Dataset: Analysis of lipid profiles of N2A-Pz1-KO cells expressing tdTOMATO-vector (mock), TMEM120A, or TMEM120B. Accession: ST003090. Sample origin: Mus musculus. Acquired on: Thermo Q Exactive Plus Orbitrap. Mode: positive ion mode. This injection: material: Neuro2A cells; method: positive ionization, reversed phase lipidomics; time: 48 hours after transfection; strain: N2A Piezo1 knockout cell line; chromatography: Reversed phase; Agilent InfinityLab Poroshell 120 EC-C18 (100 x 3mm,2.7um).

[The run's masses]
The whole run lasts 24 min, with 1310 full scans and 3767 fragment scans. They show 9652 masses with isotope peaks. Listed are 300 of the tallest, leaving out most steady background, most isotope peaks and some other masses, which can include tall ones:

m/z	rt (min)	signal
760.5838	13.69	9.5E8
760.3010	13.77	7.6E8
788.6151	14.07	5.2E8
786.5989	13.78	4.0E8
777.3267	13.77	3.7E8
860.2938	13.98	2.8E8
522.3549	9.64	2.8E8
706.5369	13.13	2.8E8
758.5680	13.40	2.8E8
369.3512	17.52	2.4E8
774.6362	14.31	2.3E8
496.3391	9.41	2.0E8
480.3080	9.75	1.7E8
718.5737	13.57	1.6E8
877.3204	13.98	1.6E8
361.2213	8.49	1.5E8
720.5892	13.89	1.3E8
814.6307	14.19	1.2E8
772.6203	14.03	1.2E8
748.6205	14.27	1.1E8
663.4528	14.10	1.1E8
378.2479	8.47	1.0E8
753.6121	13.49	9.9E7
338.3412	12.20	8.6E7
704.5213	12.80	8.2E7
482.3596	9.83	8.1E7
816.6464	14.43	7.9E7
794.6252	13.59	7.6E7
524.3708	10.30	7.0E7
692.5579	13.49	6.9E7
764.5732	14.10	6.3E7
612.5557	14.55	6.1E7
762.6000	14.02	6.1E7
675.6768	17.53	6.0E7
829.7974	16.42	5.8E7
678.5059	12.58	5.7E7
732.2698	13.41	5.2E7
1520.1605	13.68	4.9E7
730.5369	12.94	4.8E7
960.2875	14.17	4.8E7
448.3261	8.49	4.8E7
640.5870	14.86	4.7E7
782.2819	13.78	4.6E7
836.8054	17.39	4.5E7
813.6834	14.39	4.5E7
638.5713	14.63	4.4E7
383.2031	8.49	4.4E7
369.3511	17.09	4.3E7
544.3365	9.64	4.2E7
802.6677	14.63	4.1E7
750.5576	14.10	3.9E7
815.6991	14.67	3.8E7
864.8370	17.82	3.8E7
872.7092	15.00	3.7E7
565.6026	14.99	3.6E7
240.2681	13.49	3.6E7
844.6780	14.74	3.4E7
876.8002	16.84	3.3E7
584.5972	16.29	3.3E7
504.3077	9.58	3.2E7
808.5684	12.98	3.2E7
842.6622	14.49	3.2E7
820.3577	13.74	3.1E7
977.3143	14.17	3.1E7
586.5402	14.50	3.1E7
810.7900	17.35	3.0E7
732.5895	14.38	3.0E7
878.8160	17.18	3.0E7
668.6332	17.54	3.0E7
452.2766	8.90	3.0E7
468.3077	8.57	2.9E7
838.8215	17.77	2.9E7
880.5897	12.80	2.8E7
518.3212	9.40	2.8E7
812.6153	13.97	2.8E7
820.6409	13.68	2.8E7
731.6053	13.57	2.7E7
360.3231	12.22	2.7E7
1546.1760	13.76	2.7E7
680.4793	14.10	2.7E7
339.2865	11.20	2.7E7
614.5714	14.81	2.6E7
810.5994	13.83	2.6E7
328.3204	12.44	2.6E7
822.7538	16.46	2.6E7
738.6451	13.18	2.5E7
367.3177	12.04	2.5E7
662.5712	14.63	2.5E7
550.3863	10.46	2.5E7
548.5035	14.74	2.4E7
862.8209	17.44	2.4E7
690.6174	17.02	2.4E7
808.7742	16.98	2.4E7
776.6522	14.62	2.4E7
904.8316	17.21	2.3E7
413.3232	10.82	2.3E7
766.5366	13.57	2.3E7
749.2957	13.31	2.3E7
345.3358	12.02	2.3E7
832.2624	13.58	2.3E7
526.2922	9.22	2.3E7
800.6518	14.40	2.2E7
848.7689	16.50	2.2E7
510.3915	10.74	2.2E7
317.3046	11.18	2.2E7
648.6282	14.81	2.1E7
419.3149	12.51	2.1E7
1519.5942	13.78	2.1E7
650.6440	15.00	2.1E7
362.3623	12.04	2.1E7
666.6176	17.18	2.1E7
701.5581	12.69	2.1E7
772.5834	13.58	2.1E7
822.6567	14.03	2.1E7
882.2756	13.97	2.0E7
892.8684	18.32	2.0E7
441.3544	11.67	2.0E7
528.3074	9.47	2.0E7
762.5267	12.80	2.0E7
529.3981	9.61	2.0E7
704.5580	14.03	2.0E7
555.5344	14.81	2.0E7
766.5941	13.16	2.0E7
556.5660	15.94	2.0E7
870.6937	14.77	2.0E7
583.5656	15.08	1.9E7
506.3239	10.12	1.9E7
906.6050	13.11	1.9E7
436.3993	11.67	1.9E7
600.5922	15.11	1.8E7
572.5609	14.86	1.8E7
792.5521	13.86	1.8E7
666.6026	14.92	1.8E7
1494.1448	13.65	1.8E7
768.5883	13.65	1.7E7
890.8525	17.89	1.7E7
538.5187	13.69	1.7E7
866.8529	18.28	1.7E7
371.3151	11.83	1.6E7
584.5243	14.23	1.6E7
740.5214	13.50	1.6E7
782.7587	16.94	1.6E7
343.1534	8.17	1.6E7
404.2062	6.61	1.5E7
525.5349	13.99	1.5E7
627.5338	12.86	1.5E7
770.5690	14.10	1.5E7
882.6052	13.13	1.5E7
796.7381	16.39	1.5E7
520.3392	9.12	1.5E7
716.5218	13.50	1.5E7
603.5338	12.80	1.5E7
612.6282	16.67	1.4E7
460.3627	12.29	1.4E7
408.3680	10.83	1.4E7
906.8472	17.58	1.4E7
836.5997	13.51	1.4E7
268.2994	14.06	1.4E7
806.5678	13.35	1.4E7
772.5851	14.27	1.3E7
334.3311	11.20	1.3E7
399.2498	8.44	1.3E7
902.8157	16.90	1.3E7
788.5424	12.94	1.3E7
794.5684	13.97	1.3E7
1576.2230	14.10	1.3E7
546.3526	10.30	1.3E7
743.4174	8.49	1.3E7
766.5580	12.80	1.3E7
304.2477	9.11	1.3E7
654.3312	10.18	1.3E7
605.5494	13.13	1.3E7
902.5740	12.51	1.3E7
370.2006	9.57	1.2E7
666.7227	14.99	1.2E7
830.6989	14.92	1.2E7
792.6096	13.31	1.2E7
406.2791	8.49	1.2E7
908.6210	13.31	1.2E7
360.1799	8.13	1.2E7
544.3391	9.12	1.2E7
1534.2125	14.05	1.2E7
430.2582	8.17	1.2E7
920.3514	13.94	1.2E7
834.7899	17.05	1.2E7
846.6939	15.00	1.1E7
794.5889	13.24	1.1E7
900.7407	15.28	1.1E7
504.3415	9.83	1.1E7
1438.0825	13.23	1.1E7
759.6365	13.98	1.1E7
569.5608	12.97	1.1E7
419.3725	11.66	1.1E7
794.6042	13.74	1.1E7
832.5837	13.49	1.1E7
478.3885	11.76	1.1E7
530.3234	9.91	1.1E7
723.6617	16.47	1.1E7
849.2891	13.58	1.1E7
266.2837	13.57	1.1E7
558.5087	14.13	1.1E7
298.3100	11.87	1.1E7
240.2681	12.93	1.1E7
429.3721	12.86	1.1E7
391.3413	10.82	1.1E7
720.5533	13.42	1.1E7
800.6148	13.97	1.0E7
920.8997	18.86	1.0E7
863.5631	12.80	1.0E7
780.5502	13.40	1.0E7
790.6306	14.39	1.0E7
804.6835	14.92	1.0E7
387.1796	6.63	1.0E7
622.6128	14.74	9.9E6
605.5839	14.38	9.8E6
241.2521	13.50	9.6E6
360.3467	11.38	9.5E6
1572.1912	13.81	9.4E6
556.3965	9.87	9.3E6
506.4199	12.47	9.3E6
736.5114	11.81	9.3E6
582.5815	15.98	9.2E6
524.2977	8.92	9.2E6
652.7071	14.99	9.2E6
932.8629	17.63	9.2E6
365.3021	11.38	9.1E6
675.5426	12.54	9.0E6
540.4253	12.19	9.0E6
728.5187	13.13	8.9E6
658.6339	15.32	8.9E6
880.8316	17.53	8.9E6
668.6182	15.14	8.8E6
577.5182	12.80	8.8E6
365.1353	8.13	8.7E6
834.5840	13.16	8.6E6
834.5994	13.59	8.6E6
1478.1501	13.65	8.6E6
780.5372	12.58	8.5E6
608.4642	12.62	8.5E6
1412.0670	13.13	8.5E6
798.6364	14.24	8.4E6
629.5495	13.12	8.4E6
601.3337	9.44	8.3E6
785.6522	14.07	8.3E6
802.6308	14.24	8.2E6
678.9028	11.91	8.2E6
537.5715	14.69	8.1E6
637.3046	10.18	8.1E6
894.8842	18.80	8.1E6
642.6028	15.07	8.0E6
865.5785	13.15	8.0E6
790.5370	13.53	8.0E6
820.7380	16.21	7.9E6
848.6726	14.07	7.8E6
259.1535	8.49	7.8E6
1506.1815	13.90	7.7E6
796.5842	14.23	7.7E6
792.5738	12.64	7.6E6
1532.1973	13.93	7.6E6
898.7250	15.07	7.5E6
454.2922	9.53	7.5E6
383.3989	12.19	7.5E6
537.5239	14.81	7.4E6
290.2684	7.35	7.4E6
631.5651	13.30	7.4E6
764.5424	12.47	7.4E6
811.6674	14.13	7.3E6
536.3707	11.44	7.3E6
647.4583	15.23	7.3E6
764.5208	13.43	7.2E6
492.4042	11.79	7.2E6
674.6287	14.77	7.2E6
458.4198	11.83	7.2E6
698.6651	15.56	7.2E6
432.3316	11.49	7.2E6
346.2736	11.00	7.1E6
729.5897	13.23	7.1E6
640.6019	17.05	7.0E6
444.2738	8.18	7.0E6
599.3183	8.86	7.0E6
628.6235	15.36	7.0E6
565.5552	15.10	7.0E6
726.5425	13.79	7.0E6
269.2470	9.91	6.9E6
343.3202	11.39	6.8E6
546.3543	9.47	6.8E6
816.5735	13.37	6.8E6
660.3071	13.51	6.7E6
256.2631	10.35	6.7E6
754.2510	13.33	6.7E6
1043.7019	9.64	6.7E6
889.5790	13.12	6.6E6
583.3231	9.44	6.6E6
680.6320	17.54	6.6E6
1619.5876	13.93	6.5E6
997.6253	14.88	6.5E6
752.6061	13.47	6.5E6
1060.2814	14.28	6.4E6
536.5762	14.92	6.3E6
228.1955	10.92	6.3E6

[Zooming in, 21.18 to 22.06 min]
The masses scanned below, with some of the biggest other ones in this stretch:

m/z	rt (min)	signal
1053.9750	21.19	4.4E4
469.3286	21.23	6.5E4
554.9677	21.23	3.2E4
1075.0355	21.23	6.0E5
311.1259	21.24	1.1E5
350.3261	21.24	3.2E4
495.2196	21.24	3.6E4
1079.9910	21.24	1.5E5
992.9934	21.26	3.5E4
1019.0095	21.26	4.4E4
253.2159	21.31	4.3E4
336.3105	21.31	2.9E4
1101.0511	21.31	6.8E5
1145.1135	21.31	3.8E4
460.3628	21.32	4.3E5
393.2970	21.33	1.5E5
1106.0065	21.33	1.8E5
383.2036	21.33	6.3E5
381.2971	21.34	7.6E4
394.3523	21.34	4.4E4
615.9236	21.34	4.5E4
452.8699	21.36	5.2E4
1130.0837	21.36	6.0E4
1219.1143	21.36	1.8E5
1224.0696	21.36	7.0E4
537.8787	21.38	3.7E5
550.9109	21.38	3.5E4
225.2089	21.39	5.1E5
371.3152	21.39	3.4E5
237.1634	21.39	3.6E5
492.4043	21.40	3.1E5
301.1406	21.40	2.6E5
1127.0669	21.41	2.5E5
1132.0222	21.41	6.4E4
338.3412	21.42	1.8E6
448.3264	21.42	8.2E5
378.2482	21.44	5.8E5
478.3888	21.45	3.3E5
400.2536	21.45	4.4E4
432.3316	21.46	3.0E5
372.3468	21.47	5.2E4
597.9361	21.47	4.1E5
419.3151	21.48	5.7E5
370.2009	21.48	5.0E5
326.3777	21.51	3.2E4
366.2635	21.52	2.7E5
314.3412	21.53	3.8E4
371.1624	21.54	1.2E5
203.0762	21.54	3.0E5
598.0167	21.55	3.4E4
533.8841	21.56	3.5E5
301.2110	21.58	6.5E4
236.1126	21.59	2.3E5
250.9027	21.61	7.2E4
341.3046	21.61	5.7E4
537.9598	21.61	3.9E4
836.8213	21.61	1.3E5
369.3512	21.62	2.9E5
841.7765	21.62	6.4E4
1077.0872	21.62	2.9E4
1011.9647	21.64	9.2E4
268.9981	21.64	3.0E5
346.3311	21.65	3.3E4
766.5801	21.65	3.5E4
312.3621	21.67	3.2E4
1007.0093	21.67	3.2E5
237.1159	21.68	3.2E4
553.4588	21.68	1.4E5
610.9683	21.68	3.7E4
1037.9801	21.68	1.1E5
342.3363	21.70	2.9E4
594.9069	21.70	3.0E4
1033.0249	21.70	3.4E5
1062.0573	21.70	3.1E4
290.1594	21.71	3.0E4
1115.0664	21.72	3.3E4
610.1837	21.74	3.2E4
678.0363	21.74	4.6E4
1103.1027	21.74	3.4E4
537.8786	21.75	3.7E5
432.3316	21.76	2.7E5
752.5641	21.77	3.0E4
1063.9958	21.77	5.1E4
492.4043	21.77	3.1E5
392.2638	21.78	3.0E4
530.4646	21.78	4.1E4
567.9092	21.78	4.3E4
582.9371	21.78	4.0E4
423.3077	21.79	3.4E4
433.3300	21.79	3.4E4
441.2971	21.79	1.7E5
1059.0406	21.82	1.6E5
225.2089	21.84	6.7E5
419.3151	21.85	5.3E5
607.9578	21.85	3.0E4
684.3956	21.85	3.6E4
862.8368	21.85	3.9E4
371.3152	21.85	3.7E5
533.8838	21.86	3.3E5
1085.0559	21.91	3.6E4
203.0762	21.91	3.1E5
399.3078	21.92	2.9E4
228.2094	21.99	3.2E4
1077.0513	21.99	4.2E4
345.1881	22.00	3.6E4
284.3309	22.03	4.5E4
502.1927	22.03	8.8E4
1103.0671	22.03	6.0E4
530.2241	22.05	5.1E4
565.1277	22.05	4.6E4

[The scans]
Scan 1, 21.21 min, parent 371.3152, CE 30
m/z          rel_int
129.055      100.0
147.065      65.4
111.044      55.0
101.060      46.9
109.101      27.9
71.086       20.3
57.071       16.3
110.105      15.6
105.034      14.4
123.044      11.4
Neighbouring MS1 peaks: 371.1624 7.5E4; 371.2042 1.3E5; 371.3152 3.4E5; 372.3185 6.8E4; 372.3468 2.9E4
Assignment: [M+H]+ of C22H42O4; best candidate, uncertain: Di(2-ethylhexyl) adipate, CCCCC(CC)COC(=O)CCCCC(=O)OCC(CC)CCCC. (p = 0.68). Likely class: Fatty Acyls.
Assigned peaks:
57.071 = C4H9+
71.086 = C5H11+
101.060 = C5H9O2+
105.034 = C7H5O+
109.101 = C8H13+
111.044 = C6H7O2+
123.044 = C7H7O2+
129.055 = C6H9O3+
147.065 = C6H11O4+
Possible structures for C22H42O4 [M+H]+ (probability):
Di(2-ethylhexyl) adipate, CCCCC(CC)COC(=O)CCCCC(=O)OCC(CC)CCCC 0.68
something else 0.32

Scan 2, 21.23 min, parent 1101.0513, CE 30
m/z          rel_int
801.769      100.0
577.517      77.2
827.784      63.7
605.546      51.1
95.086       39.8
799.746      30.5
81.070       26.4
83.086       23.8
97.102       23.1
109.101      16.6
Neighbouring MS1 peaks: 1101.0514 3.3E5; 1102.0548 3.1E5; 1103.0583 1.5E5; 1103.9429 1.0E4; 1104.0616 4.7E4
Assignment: Ion formula C71H138NO6+; adduct and structure open.

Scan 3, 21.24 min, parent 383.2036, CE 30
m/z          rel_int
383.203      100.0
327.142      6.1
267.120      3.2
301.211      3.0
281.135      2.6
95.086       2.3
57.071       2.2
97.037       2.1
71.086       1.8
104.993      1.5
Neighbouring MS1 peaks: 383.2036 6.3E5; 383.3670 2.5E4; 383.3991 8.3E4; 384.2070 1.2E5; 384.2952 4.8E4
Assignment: [M+Na]+ of C18H32O7; a weak lead is Tributyl citrate, CCCCOC(=O)CC(O)(CC(=O)OCCCC)C(=O)OCCCC or something close to it.

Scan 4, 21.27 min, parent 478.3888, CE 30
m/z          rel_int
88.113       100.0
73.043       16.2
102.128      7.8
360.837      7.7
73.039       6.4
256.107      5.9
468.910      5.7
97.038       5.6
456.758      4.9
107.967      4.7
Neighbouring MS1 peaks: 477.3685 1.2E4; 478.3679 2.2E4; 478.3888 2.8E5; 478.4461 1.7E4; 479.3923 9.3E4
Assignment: Formula candidates: C29H52NO4+, score 0.70. Top candidate: [M+H]+ of C29H51NO4. Under C29H52NO4+: fragments: 102.128 C6H16N+, 88.113 C5H14N+.

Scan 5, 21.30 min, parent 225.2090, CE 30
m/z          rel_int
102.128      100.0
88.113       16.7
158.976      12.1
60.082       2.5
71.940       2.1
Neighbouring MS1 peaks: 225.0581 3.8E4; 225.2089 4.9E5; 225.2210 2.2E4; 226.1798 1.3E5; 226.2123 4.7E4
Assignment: By mass alone: 102.128 C6H16N+, 88.113 C5H14N+.

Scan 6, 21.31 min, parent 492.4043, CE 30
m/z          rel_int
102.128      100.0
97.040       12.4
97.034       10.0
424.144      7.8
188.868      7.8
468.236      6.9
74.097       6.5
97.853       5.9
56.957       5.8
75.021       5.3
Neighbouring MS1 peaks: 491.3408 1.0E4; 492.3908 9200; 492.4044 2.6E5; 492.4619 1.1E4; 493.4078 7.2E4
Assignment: Tentative composition C30H54NO4+. A better scan would help confirm this. (p = 0.78)

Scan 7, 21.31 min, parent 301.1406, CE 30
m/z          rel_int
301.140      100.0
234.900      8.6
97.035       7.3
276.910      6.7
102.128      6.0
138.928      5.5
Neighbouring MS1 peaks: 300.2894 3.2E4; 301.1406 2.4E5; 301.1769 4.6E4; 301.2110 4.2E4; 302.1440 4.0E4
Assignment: Ion formula C16H22NaO4+; adduct and structure open. This ion alone may not settle the call.

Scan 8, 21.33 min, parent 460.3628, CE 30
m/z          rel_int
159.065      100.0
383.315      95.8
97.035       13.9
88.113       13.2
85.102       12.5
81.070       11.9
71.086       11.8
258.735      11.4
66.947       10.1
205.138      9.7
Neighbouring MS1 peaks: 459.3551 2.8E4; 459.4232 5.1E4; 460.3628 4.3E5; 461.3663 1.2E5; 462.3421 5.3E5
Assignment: Tentative composition C25H50NO6+.
Assigned peaks:
71.086 = C5H11+
81.070 = C6H9+
85.102 = C6H13+
159.065 = C7H11O4+

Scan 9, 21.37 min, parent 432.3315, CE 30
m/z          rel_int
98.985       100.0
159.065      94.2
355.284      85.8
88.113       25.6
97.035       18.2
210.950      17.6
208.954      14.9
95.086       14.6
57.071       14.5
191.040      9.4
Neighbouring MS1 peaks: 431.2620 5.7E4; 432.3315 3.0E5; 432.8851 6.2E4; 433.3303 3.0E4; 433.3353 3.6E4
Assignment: Ion formula C23H46NO6+; adduct and structure open.

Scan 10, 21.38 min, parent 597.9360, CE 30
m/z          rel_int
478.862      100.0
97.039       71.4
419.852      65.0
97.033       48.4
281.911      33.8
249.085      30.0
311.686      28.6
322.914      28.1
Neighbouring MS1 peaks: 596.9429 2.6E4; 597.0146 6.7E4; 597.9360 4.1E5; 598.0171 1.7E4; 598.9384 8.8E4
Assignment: Likely inorganic or metal-containing ion. A better scan would help confirm this. (p = 0.78)

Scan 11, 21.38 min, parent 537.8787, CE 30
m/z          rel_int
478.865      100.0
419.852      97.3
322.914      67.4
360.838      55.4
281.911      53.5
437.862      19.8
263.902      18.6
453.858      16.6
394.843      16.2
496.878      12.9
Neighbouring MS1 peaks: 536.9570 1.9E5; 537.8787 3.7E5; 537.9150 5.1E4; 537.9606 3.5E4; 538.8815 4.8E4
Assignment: Likely inorganic or metal-containing ion. (p = 0.80)

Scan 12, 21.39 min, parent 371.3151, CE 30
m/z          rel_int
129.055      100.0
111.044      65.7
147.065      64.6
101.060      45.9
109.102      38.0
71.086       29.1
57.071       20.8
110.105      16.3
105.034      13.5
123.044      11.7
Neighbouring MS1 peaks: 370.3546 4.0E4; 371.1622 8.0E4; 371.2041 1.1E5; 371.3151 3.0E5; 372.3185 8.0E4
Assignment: [M+H]+ of C22H42O4; best candidate, uncertain: Di(2-ethylhexyl) adipate, CCCCC(CC)COC(=O)CCCCC(=O)OCC(CC)CCCC. (p = 0.69). Likely class: Fatty Acyls.
Assigned peaks:
57.071 = C4H9+
71.086 = C5H11+
101.060 = C5H9O2+
105.034 = C7H5O+
109.102 = C8H13+
111.044 = C6H7O2+
123.044 = C7H7O2+
129.055 = C6H9O3+
147.065 = C6H11O4+
Possible structures for C22H42O4 [M+H]+ (probability):
Di(2-ethylhexyl) adipate, CCCCC(CC)COC(=O)CCCCC(=O)OCC(CC)CCCC 0.69
something else 0.31

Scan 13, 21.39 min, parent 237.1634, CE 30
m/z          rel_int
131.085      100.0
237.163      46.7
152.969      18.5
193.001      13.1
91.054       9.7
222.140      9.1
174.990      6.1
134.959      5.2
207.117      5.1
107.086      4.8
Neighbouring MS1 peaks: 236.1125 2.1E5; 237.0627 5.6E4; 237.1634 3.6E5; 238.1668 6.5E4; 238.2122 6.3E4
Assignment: Tentative composition C18H21+. (p = 0.70).
Assigned peaks:
91.054 = C7H7+
107.086 = C8H11+
131.085 = C10H11+
207.117 = C16H15+ (C2H6 lost)
237.163 = precursor
Possible structures for C18H22O [M+H-H2O]+ (probability):
1,1-bis(3,5-dimethylphenyl)ethanol, Cc1cc(C)cc(C(C)(O)c2cc(C)cc(C)c2)c1 0.21
1,1-bis(2,5-dimethylphenyl)ethanol, Cc1ccc(C)c(C(C)(O)c2cc(C)ccc2C)c1 0.04
1,1-bis(2,6-dimethylphenyl)ethanol, Cc1cccc(C)c1C(C)(O)c1c(C)cccc1C 0.04
something else 0.71

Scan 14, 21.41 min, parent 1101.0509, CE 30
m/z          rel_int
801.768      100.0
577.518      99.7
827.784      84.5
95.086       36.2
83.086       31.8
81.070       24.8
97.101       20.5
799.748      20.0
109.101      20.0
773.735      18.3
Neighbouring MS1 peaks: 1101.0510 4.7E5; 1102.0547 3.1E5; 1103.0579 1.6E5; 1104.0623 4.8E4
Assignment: Ion formula C71H138NO6+; adduct and structure open.

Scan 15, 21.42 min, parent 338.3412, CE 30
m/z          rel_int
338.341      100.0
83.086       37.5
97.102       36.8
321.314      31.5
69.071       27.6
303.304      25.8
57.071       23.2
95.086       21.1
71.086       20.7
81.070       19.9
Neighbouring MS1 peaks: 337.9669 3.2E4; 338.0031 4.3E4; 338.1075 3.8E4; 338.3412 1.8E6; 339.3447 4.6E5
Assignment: C22H44NO+; most likely C22H43NO as [M+H]+. No structure assigned. (p = 0.95). Likely class: Fatty Acyls.
Assigned peaks:
57.071 = C4H9+
69.071 = C5H9+
71.086 = C5H11+
81.070 = C6H9+
83.086 = C6H11+
95.086 = C7H11+
97.102 = C7H13+
338.341 = precursor

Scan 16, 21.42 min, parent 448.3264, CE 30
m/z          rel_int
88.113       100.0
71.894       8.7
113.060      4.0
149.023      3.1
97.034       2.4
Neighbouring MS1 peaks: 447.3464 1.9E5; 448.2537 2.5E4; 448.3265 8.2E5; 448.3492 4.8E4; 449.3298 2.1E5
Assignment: By mass alone: 88.113 C5H14N+. Formula candidates: C23H46NO7+, score 0.85.

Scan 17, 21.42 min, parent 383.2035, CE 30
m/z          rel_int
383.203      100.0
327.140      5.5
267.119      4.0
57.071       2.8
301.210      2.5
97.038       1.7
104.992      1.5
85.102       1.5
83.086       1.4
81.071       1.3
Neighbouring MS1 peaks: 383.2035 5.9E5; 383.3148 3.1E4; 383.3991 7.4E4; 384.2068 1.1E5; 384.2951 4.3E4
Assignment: Ion formula C18H32NaO7+; adduct and structure open. A better scan would help confirm this.

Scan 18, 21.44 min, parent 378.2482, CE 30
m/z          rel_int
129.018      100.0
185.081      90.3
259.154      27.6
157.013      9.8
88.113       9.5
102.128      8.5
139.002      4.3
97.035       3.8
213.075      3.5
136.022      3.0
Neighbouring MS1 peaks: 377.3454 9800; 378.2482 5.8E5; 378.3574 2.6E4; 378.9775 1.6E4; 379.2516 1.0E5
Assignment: [M+NH4]+ of C18H32O7; probably Tributyl citrate, CCCCOC(=O)CC(O)(CC(=O)OCCCC)C(=O)OCCCC or a near isomer. (p = 0.82). Likely class: Carboxylic acids and derivatives.
Assigned peaks:
129.018 = C5H5O4+
157.013 = C6H5O5+
185.081 = C9H13O4+
Possible structures for C18H32O7 [M+NH4]+ (probability):
Tributyl citrate, CCCCOC(=O)CC(O)(CC(=O)OCCCC)C(=O)OCCCC 0.40
tris(2-methylpropyl) 2-hydroxypropane-1,2,3-tricarboxylate, CC(C)COC(=O)CC(O)(CC(=O)OCC(C)C)C(=O)OCC(C)C 0.04
something else 0.56

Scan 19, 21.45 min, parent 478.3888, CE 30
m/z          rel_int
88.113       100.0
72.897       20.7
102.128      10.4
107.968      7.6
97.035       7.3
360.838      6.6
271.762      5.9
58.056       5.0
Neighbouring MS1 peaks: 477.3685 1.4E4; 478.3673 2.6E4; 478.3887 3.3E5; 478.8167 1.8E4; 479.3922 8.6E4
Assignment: Formula candidates: C29H52NO4+, score 0.68. Under C29H52NO4+: peaks explained: 102.128 C6H16N+, 88.113 C5H14N+.

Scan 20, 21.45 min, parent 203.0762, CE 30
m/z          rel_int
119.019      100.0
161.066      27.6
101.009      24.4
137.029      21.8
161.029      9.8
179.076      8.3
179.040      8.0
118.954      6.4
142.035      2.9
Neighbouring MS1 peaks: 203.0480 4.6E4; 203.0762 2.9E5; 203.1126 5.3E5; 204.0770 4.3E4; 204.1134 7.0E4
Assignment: Probably not a sample metabolite as such: magnesium adduct ion, MgC7H15O5+. (p = 0.66) The spectrum may be mixed.

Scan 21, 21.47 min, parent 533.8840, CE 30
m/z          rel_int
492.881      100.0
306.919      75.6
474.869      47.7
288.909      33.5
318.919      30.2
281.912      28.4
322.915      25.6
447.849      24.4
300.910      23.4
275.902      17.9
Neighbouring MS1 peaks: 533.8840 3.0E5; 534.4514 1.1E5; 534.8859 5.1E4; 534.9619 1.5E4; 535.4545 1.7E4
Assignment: Likely inorganic or metal-containing ion. (p = 0.80)

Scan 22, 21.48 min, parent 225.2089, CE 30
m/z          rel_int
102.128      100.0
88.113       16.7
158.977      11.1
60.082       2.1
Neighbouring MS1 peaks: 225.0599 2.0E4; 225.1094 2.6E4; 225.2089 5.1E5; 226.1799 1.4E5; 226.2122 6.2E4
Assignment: By mass alone: 102.128 C6H16N+, 88.113 C5H14N+.

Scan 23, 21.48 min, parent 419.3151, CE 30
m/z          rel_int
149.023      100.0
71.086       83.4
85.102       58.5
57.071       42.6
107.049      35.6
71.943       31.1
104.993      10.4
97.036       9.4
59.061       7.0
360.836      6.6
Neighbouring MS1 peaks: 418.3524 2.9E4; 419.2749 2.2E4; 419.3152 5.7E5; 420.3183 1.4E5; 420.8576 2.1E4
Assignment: By mass alone: 107.049 C7H7O+, 85.102 C6H13+, 59.061 C2H7N2+.

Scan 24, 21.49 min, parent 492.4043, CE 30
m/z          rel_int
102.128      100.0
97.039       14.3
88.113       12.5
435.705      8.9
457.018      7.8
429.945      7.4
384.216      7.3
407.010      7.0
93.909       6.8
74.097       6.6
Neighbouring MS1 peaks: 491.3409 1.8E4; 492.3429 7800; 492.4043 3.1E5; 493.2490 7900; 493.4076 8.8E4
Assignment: Tentative composition C30H54NO4+. A better scan would help confirm this. (p = 0.78)

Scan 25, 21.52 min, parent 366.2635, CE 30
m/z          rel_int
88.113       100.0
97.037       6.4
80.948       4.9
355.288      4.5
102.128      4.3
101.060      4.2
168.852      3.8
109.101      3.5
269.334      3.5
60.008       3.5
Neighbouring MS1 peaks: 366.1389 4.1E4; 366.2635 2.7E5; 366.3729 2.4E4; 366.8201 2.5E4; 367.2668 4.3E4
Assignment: Tentative composition C21H36NO4+. (p = 0.74).
Assigned peaks:
88.113 = C5H14N+
101.060 = C5H9O2+
102.128 = C6H16N+

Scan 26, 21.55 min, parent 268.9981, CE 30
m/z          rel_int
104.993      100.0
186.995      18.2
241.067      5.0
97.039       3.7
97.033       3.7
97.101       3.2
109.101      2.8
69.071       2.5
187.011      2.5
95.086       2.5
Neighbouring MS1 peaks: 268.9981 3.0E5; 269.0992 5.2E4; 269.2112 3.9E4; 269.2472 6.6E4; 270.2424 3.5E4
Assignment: Probably not a sample metabolite as such: salt cluster ion, C6H9O6Na4+. (p = 0.97)

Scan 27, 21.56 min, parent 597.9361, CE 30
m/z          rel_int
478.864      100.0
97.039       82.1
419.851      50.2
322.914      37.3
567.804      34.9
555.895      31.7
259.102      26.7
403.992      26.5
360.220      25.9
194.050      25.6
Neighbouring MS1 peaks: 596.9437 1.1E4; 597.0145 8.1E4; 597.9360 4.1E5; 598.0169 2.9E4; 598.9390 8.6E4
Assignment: Likely inorganic or metal-containing ion. A better scan would help confirm this. (p = 0.78)

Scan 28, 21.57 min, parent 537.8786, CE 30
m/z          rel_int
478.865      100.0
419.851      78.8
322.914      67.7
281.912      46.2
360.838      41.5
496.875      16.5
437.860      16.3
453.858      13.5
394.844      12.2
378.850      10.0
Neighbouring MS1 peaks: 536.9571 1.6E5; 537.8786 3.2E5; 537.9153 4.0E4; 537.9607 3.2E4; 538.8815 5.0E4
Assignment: Likely inorganic or metal-containing ion. (p = 0.80)

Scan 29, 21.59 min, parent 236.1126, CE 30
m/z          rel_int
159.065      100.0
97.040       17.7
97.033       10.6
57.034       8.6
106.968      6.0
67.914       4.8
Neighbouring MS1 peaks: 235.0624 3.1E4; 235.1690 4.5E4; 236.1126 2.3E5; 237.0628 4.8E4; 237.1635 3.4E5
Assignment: [M+NH4]+ of C9H14O6; best candidate, uncertain: triacetin, CC(=O)OCC(COC(C)=O)OC(C)=O. (p = 0.52).
Assigned peaks:
57.034 = C3H5O+
159.065 = C7H11O4+ (C2H7NO2 lost)
Possible structures for C9H14O6 [M+NH4]+ (probability):
triacetin, CC(=O)OCC(COC(C)=O)OC(C)=O 0.52
something else 0.48

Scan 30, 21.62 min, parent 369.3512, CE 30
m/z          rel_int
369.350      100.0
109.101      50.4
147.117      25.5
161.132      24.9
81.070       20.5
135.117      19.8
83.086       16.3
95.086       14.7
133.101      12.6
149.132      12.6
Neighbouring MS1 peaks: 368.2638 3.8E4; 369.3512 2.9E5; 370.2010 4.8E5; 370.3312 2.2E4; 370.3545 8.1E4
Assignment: By mass alone: 109.101 C8H13+, 95.086 C7H11+, 83.086 C6H11+, 81.070 C6H9+.

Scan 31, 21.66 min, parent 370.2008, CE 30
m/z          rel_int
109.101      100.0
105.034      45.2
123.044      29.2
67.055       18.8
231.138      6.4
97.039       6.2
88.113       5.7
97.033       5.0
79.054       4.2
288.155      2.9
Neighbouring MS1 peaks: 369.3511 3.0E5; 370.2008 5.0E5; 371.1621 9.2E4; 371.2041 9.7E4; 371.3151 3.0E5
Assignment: [M+NH4]+ of C22H24O4; a weak lead is [4-(benzoyloxymethyl)cyclohexyl]methyl benzoate, O=C(OCC1CCC(COC(=O)c2ccccc2)CC1)c1ccccc1 or something close to it. (p = 0.51). Likely class: Benzene and substituted derivatives.
Assigned peaks:
67.055 = C5H7+
79.054 = C6H7+
105.034 = C7H5O+
109.101 = C8H13+
123.044 = C7H7O2+
231.138 = C15H19O2+
Possible structures for C22H24O4 [M+NH4]+ (probability):
[4-(benzoyloxymethyl)cyclohexyl]methyl benzoate, O=C(OCC1CCC(COC(=O)c2ccccc2)CC1)c1ccccc1 0.42
[3-(benzoyloxymethyl)cyclohexyl]methyl benzoate, O=C(OCC1CCCC(COC(=O)c2ccccc2)C1)c1ccccc1 0.05
O=C(OCC1CCCCC1COC(=O)c1ccccc1)c1ccccc1 (in silico) 0.04
something else 0.49

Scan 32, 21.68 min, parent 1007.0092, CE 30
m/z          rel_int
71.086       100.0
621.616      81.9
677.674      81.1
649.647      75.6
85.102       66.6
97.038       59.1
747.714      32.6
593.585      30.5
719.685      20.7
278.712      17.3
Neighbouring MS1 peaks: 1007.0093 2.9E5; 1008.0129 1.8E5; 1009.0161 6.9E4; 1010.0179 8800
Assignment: By mass alone: 85.102 C6H13+, 71.086 C5H11+.

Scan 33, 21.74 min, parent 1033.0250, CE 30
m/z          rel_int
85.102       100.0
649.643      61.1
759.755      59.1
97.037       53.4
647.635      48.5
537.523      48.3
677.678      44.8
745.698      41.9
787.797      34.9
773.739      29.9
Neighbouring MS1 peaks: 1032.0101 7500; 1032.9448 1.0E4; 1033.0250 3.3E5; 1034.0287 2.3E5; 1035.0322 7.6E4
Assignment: Tentative composition C67H134NO5+.

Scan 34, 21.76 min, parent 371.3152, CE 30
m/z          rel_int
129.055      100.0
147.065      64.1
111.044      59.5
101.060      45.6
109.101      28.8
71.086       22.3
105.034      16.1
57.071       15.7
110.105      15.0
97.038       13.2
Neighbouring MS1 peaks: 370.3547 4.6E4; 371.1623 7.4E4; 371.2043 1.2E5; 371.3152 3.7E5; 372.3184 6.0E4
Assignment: [M+H]+ of C22H42O4; best candidate, uncertain: Di(2-ethylhexyl) adipate, CCCCC(CC)COC(=O)CCCCC(=O)OCC(CC)CCCC. (p = 0.69). Likely class: Fatty Acyls.
Assigned peaks:
57.071 = C4H9+
71.086 = C5H11+
101.060 = C5H9O2+
105.034 = C7H5O+
109.101 = C8H13+
111.044 = C6H7O2+
129.055 = C6H9O3+
147.065 = C6H11O4+
Possible structures for C22H42O4 [M+H]+ (probability):
Di(2-ethylhexyl) adipate, CCCCC(CC)COC(=O)CCCCC(=O)OCC(CC)CCCC 0.69
something else 0.31

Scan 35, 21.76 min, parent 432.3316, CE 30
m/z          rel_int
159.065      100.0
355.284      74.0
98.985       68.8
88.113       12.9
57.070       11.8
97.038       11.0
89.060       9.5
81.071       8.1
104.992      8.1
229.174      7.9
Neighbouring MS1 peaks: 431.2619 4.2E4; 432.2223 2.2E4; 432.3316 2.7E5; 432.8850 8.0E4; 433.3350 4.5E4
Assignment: Tentative composition C23H46NO6+.
Assigned peaks:
57.070 = C4H9+
81.071 = C6H9+
159.065 = C7H11O4+
355.284 = C21H39O4+ (C2H7NO2 lost)

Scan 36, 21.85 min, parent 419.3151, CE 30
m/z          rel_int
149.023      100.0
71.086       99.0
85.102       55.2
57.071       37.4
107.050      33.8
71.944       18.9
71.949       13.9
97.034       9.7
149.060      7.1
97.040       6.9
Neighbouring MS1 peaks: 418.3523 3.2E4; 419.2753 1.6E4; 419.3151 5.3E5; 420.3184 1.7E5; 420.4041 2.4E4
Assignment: By mass alone: 107.050 C7H7O+, 97.040 C4H5N2O+, 85.102 C6H13+, 71.086 C5H11+.

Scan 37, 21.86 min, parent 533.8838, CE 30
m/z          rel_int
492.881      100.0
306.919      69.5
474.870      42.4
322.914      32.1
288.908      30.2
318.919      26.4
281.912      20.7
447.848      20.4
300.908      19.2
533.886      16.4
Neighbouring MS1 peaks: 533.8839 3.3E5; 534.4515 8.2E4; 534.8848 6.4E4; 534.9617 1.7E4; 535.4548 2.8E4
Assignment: Likely inorganic or metal-containing ion. (p = 0.80)

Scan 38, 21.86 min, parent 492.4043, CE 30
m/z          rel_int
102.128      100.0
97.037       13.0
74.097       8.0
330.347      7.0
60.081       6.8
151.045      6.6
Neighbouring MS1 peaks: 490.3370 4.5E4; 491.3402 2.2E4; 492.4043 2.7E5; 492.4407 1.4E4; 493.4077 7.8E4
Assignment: Tentative composition C30H54NO4+. A better scan would help confirm this. (p = 0.78)

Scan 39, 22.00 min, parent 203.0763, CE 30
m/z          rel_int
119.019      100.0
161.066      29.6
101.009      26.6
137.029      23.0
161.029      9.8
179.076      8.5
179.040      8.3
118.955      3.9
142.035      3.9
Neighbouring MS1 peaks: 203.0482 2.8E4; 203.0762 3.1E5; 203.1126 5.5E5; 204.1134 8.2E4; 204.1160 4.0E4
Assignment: Probably not a sample metabolite as such: magnesium adduct ion, MgC7H15O5+. (p = 0.66) The spectrum may be mixed.

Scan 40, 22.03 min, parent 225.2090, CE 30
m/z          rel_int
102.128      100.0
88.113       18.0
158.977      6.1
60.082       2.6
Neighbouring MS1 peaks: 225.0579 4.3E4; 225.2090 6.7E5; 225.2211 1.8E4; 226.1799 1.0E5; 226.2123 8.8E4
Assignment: By mass alone: 102.128 C6H16N+, 88.113 C5H14N+.

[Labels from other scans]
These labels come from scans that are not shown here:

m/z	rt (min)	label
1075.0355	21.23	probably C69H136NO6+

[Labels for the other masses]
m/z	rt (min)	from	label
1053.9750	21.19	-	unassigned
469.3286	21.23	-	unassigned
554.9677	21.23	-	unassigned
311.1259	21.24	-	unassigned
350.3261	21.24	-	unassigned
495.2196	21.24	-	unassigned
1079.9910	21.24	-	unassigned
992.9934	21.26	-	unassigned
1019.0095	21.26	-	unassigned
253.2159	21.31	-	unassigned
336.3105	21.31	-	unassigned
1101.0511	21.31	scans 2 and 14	probably C71H138NO6+
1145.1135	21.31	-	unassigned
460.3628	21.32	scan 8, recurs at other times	tentatively C25H50NO6+ (perhaps background, or a peak's tail)
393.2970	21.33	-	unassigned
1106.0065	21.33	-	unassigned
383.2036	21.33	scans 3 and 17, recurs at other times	tentatively Tributyl citrate or an isomer, C18H32O7 [M+Na]+, usually a lab contaminant (perhaps background, or a peak's tail)
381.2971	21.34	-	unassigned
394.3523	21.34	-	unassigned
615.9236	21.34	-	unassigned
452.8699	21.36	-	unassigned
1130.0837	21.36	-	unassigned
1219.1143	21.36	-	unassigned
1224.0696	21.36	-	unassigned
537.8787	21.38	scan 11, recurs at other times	probably an inorganic or metal-containing ion (perhaps background, or a peak's tail)
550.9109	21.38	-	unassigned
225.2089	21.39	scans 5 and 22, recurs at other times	unassigned (perhaps background, or a peak's tail)
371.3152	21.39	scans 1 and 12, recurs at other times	tentatively Di(2-ethylhexyl) adipate, C22H42O4 [M+H]+, usually a lab contaminant (perhaps background, or a peak's tail)
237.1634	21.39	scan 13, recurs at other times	tentatively C18H21+ (perhaps background, or a peak's tail)
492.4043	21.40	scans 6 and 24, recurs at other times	tentatively C30H54NO4+ (perhaps background, or a peak's tail)
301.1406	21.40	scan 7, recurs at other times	probably C16H22NaO4+ (perhaps background, or a peak's tail)
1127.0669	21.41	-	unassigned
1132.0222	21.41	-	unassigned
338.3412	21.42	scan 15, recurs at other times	probably C22H43NO [M+H]+ (perhaps background, or a peak's tail)
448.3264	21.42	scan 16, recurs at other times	unassigned (perhaps background, or a peak's tail)
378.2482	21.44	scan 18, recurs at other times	likely Tributyl citrate or an isomer, C18H32O7 [M+NH4]+, usually a lab contaminant (perhaps background, or a peak's tail)
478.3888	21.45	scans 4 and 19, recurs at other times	unassigned (perhaps background, or a peak's tail)
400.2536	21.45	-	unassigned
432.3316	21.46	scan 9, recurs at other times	probably C23H46NO6+ (perhaps background, or a peak's tail)
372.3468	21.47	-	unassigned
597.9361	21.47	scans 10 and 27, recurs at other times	probably an inorganic or metal-containing ion (perhaps background, or a peak's tail)
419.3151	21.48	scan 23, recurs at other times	unassigned (perhaps background, or a peak's tail)
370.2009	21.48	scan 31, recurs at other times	tentatively [4-(benzoyloxymethyl)cyclohexyl]methyl benzoate or an isomer, C22H24O4 [M+NH4]+ (perhaps background, or a peak's tail)
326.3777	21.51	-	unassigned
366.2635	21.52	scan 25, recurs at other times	tentatively C21H36NO4+ (perhaps background, or a peak's tail)
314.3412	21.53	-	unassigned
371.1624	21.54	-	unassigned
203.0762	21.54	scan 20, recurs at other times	probably a magnesium adduct ion (perhaps background, or a peak's tail)
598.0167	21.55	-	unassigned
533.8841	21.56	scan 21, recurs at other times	probably an inorganic or metal-containing ion (perhaps background, or a peak's tail)
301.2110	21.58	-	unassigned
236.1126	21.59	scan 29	tentatively triacetin, C9H14O6 [M+NH4]+
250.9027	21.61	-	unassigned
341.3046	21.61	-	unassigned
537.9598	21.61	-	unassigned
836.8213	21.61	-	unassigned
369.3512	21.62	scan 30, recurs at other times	unassigned (perhaps background, or a peak's tail)
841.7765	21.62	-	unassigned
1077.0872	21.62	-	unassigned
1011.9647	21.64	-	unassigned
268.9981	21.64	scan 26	probably a salt cluster ion
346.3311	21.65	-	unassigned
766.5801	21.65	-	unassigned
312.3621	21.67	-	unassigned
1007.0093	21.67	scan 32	unassigned
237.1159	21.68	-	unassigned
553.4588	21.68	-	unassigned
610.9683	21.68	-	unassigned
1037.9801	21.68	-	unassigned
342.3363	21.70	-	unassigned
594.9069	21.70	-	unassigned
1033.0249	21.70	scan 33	tentatively C67H134NO5+
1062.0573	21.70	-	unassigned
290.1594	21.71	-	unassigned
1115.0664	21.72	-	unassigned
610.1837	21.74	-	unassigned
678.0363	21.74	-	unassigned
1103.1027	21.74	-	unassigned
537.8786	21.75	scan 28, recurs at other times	probably an inorganic or metal-containing ion (perhaps background, or a peak's tail)
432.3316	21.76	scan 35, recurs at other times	tentatively C23H46NO6+ (perhaps background, or a peak's tail)
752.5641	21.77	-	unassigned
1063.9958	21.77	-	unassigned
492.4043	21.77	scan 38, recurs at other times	tentatively C30H54NO4+ (perhaps background, or a peak's tail)
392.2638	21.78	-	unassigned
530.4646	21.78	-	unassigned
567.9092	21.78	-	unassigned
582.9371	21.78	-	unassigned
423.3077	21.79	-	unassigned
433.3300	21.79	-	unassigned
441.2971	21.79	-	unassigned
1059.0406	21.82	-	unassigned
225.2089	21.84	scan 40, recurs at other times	unassigned (perhaps background, or a peak's tail)
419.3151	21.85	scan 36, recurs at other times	unassigned (perhaps background, or a peak's tail)
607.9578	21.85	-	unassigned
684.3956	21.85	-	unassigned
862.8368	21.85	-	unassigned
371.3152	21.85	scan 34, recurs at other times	tentatively Di(2-ethylhexyl) adipate, C22H42O4 [M+H]+, usually a lab contaminant (perhaps background, or a peak's tail)
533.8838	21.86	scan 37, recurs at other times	probably an inorganic or metal-containing ion (perhaps background, or a peak's tail)
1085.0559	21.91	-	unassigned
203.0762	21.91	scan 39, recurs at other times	probably a magnesium adduct ion (perhaps background, or a peak's tail)
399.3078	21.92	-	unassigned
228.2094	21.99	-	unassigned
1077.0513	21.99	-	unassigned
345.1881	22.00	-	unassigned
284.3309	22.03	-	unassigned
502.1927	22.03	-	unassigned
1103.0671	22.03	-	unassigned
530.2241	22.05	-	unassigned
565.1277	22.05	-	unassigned